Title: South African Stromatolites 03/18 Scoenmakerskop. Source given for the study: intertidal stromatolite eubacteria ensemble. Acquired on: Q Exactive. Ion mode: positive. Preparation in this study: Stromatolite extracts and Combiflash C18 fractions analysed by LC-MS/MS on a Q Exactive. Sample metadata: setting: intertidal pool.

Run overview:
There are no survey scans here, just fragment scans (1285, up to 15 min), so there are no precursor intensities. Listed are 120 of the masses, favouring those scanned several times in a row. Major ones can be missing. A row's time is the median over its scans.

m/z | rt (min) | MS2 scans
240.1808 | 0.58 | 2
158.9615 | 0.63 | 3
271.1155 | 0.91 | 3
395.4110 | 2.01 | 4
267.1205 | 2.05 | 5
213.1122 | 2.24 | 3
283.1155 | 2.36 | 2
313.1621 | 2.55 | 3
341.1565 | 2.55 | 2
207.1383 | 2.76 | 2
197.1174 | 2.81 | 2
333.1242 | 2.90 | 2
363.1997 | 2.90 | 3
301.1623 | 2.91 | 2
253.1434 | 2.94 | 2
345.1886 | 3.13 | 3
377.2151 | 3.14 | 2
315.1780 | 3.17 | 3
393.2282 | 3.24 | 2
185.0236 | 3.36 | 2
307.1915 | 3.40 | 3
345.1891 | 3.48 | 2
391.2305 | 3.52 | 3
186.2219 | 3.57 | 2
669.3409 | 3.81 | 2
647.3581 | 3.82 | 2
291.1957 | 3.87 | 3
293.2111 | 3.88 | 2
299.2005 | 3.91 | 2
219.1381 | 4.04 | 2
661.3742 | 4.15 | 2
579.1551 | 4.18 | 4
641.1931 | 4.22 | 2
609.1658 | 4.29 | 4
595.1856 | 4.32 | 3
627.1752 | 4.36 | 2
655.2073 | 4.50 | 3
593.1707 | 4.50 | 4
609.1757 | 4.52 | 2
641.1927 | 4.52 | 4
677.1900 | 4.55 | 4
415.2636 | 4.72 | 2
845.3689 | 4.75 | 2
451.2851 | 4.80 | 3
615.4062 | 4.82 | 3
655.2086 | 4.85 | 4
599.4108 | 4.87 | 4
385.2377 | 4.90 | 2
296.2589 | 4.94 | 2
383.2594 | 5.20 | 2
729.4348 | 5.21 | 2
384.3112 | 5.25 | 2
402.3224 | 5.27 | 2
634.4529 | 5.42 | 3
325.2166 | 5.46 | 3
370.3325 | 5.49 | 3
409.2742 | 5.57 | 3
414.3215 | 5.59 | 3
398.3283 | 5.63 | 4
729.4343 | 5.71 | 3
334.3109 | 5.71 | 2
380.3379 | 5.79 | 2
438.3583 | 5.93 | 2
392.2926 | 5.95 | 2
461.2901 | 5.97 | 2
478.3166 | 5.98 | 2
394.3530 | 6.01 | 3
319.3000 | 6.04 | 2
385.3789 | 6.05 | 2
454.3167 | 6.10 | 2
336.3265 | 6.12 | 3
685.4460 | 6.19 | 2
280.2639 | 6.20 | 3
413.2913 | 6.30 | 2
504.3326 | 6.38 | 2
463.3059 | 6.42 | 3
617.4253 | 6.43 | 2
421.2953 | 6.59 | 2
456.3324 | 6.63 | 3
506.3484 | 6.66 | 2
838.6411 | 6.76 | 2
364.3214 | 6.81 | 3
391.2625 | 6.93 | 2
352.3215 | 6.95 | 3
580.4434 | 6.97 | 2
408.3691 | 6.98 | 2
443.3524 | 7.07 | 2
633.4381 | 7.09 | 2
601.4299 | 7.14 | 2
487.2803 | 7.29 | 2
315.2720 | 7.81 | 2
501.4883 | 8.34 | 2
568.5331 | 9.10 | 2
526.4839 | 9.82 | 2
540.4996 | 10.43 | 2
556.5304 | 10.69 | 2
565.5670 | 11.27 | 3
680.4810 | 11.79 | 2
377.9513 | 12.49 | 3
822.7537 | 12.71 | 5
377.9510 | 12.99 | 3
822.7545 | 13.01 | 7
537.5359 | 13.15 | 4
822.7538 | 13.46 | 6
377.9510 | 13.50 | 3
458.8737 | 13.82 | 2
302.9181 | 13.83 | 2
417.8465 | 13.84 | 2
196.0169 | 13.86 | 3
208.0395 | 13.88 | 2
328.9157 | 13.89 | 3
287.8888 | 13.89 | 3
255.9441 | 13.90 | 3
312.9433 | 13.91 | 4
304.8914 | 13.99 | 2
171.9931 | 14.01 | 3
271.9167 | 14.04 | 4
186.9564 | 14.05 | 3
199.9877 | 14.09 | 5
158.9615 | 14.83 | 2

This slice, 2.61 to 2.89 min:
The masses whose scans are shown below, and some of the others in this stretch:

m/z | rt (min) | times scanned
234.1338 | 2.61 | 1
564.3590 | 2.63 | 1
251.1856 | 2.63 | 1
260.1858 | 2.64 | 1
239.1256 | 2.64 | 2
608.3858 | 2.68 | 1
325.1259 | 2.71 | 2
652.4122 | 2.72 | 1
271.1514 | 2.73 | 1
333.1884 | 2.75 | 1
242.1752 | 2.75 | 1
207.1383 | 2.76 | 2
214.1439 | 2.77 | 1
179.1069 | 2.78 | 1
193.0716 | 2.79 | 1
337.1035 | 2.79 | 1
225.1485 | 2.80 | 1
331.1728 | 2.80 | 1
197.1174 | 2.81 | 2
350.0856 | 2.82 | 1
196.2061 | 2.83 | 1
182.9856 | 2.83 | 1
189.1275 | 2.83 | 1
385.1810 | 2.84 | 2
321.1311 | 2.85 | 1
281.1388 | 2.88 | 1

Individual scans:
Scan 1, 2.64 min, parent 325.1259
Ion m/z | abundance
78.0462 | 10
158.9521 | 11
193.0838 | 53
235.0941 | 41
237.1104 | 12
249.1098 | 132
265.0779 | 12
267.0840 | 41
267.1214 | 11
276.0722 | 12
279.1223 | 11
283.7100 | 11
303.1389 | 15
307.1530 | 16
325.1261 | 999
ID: Assigned product ions: 249.1098 C12H18NaO4+, 193.0838 C9H14NaO3+. Best ion formula, uncertain: C14H22NaO7+.

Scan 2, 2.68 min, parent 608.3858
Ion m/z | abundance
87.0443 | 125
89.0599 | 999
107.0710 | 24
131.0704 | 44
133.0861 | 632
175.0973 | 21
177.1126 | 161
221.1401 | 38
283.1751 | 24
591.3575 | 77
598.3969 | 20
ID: Assigned ions: 177.1126 C8H17O4+, 133.0861 C6H13O3+, 89.0599 C4H9O2+, 87.0443 C4H7O2+. Tentative: HO-PEG13-OH (C26H54O14, [M+NH4]+), OCCOCCOCCOCCOCCOCCOCCOCCOCCOCCOCCOCCOCCO, or a close isomer.

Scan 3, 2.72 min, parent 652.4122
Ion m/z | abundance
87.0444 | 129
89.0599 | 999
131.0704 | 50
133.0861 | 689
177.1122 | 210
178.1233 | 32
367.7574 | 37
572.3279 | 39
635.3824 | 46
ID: C28H58O15, [M+NH4]+: HO-PEG14-OH or an isomer (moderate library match). C(COCCOCCOCCOCCO)OCCOCCOCCOCCOCCOCCOCCOCCOCCO

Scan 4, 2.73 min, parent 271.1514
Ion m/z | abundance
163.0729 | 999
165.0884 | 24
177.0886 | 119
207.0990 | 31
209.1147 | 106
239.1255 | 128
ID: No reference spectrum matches. No formula scored well. Precursor loses CH4O to 239.1255.

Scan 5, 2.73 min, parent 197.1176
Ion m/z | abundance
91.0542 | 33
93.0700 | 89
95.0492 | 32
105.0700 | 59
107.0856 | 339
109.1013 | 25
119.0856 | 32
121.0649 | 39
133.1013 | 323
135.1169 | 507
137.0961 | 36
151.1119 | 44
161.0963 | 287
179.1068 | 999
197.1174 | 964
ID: Fragments: 179.1068 C11H15O2+, 135.1169 C10H15+, 107.0856 C8H11+. [M+H]+, C11H16O3, CC1(C)CC(O)CC2(C)OC(=O)C=C12, Loliolide [level 2]

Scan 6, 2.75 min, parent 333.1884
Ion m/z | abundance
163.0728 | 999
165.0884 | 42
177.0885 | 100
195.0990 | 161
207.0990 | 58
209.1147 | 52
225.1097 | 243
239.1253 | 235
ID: Assigned ions: 239.1253 C9H15N6O2+, 177.0885 C7H9N6+, 165.0884 C6H9N6+, 163.0728 C6H7N6+. Ion C12H25N6O5+, likely [M+H]+ of C12H24N6O5; structure open.
Chance of each structure for C12H24N6O5 [M+H]+: COCN(COC)c1nc(NCO)nc(N(COC)COC)n1 (47%); COCNc1nc(N(CO)COC)nc(N(COC)COC)n1 (30%); not listed (23%)

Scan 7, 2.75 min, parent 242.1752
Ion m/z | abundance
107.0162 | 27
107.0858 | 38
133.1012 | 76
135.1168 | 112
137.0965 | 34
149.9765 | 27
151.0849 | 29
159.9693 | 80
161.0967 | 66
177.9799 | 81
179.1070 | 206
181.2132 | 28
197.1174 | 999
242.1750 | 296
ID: Peaks explained: 197.1174 C11H17O3+, 179.1070 C11H15O2+, 135.1168 C10H15+, 133.1012 C10H13+. Best ion formula, uncertain: C13H24NO3+.

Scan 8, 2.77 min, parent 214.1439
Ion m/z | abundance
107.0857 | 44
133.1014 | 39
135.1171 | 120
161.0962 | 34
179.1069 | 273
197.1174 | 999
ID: Comes out with scan 5, and together they fit one molecule, C11H16O3, as [M+H]+ there and [M+NH4]+ here. Assigned product ions: 197.1174 C11H17O3+, 179.1069 C11H15O2+. Likely Loliolide, CC1(C)CC(O)CC2(C)OC(=O)C=C12 (C11H16O3, [M+NH4]+).
Chance of each structure for C11H16O3 [M+NH4]+: Loliolide, CC1(C)CC(O)CC2(C)OC(=O)C=C12 (77%); 8-hydroxy-5,5-dimethyl-4-oxatricyclo[5.2.1.02,6]decan-3-one, CC1(C)OC(=O)C2C3CC(O)C(C3)C21 (7%); not listed (16%)

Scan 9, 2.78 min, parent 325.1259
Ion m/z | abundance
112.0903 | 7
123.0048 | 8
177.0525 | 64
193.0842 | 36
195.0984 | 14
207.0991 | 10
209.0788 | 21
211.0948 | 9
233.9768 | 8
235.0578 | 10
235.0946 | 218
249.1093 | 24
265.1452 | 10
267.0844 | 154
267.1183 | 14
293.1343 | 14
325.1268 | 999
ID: Assigned product ions: 267.0844 C11H16NaO6+, 235.0946 C11H16NaO4+, 193.0842 C9H14NaO3+, 177.0525 C8H10NaO3+. Best ion formula, uncertain: C14H22NaO7+.
Chance of each structure for C14H22O7 [M+Na]+: CC(=O)OC1OC(C2COC(C)(C)O2)C2OC(C)(C)OC12 (13%); CC(=O)OCC1OC2OC(C)(C)OC2C2OC(C)(C)OC12 (11%); CC(=O)OC1C(C2COC(C)(C)O2)OC2OC(C)(C)OC21 (5%); CC(=O)OC1C2OC(C)(C)OCC2OC12COC(C)(C)O2 (3%); not listed (68%)

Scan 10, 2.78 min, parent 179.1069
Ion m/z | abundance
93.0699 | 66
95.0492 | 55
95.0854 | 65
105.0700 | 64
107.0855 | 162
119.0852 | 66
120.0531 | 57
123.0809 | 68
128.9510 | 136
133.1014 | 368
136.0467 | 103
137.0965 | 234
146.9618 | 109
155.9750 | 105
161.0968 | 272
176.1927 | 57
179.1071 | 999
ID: Comes out with scan 5, and the two masses fit one molecule, C11H16O3, as [M+H]+ there and [M+H-H2O]+ here. The ion is then C11H15O2+.

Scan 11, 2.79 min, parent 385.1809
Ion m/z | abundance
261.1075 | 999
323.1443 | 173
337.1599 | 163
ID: Peaks explained: 337.1599 C12H22N6NaO4+, 323.1443 C11H20N6NaO4+. Best ion formula, uncertain: C13H26N6NaO6+.
Chance of each structure for C13H26N6O6 [M+Na]+: COCN(COC)c1nc(N(CO)CO)nc(N(COC)COC)n1 (32%); COCN(CO)c1nc(N(CO)COC)nc(N(COC)COC)n1 (12%); not listed (56%)

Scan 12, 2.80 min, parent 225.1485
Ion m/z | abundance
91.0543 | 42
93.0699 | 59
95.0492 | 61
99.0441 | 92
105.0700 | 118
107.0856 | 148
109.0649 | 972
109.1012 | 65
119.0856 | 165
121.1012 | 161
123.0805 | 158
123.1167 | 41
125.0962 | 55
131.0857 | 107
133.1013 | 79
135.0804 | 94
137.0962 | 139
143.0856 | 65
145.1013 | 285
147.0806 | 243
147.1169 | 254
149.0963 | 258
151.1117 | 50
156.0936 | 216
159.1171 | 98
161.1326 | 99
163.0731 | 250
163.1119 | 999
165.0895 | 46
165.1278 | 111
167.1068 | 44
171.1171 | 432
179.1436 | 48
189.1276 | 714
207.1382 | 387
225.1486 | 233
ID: Fragment formulas: 207.1382 C13H19O2+, 189.1276 C13H17O+, 171.1171 C13H15+, 163.1119 C11H15O+, 145.1013 C11H13+, 109.0649 C7H9O+. The ion is C13H21O3+.

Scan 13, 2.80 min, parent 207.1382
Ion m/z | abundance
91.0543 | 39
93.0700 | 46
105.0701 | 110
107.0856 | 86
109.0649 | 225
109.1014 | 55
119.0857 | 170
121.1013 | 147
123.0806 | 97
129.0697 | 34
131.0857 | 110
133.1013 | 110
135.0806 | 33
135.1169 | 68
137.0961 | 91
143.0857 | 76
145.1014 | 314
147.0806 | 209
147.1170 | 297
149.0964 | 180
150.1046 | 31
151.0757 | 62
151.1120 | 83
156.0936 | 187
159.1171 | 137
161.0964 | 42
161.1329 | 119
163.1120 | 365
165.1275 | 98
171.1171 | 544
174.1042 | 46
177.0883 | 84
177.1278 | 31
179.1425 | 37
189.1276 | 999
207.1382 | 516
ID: Fragment formulas: 189.1276 C13H17O+, 171.1171 C13H15+. The ion is C13H19O2+.

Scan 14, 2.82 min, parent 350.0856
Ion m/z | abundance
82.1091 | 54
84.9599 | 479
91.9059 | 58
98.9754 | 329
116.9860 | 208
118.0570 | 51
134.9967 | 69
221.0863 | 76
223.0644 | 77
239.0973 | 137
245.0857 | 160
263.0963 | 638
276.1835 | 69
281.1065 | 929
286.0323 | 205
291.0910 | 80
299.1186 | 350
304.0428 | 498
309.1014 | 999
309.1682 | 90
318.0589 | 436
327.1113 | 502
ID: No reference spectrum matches. No formula scored well. Precursor loses CH4O to 318.0589, C2H6O to 304.0428.

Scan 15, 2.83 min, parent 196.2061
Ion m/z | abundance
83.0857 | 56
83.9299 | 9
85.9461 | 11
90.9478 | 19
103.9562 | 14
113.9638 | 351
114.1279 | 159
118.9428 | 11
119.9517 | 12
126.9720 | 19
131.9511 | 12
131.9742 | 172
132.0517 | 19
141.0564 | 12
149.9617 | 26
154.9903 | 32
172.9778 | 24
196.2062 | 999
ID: Peaks explained: 114.1279 C7H16N+, 83.0857 C6H11+. The ion is C13H26N+.

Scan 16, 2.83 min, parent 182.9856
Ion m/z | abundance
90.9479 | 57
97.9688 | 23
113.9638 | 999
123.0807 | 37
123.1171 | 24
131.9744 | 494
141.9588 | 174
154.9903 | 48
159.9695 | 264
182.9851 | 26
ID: Reads as inorganic or metal-containing ion.

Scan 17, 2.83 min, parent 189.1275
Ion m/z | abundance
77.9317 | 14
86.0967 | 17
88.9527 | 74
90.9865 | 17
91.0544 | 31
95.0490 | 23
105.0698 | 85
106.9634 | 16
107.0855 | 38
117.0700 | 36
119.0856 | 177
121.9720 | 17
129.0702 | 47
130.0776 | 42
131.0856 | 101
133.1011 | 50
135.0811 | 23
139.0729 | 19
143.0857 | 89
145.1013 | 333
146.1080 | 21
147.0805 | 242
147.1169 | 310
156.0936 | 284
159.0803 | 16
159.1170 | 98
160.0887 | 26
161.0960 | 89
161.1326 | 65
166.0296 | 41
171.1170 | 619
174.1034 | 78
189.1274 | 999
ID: Assigned product ions: 171.1170 C13H15+, 147.1169 C11H15+, 145.1013 C11H13+. The ion is C13H17O+.

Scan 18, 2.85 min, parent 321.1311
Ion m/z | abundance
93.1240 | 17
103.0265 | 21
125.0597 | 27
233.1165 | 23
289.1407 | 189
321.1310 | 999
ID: Best ion formula, uncertain: C15H22NaO6+.

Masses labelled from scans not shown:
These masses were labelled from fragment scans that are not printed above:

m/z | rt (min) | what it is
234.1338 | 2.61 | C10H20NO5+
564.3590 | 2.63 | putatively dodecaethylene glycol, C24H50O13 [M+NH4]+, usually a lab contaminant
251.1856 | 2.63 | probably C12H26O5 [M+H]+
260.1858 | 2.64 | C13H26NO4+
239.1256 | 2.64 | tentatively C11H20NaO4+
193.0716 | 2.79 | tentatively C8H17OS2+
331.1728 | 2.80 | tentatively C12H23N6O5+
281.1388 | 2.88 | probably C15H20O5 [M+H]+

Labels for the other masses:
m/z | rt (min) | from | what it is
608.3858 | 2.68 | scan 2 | tentatively HO-PEG13-OH or an isomer, C26H54O14 [M+NH4]+, usually a lab contaminant
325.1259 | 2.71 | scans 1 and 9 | tentatively C14H22NaO7+
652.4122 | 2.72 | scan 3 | tentatively HO-PEG14-OH or an isomer, C28H58O15 [M+NH4]+, usually a lab contaminant
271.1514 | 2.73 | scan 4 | not assigned
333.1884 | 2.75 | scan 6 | probably C12H24N6O5 [M+H]+
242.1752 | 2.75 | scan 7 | tentatively C13H24NO3+
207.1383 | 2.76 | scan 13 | C13H19O2+
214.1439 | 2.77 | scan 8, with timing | probably [M+NH4]+ of the molecule that gives 197.1174 (putatively Loliolide)
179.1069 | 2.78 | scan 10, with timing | probably [M+H-H2O]+ of the molecule that gives 197.1174 (putatively Loliolide)
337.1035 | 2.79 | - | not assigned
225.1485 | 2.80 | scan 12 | C13H21O3+
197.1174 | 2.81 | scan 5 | putatively Loliolide, C11H16O3 [M+H]+
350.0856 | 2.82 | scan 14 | not assigned
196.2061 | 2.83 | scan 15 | probably C13H26N+
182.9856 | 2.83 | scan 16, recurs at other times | probably an inorganic or metal-containing ion (perhaps background, or a peak's tail)
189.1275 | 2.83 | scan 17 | C13H17O+
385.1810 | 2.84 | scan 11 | tentatively C13H26N6NaO6+
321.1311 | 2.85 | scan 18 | tentatively C15H22NaO6+

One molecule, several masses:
- At 2.81 min, 3 masses probably come from one molecule, putatively Loliolide (C11H16O3): 197.1174 [M+H]+, 214.1439 [M+NH4]+ and 179.1069 [M+H-H2O]+.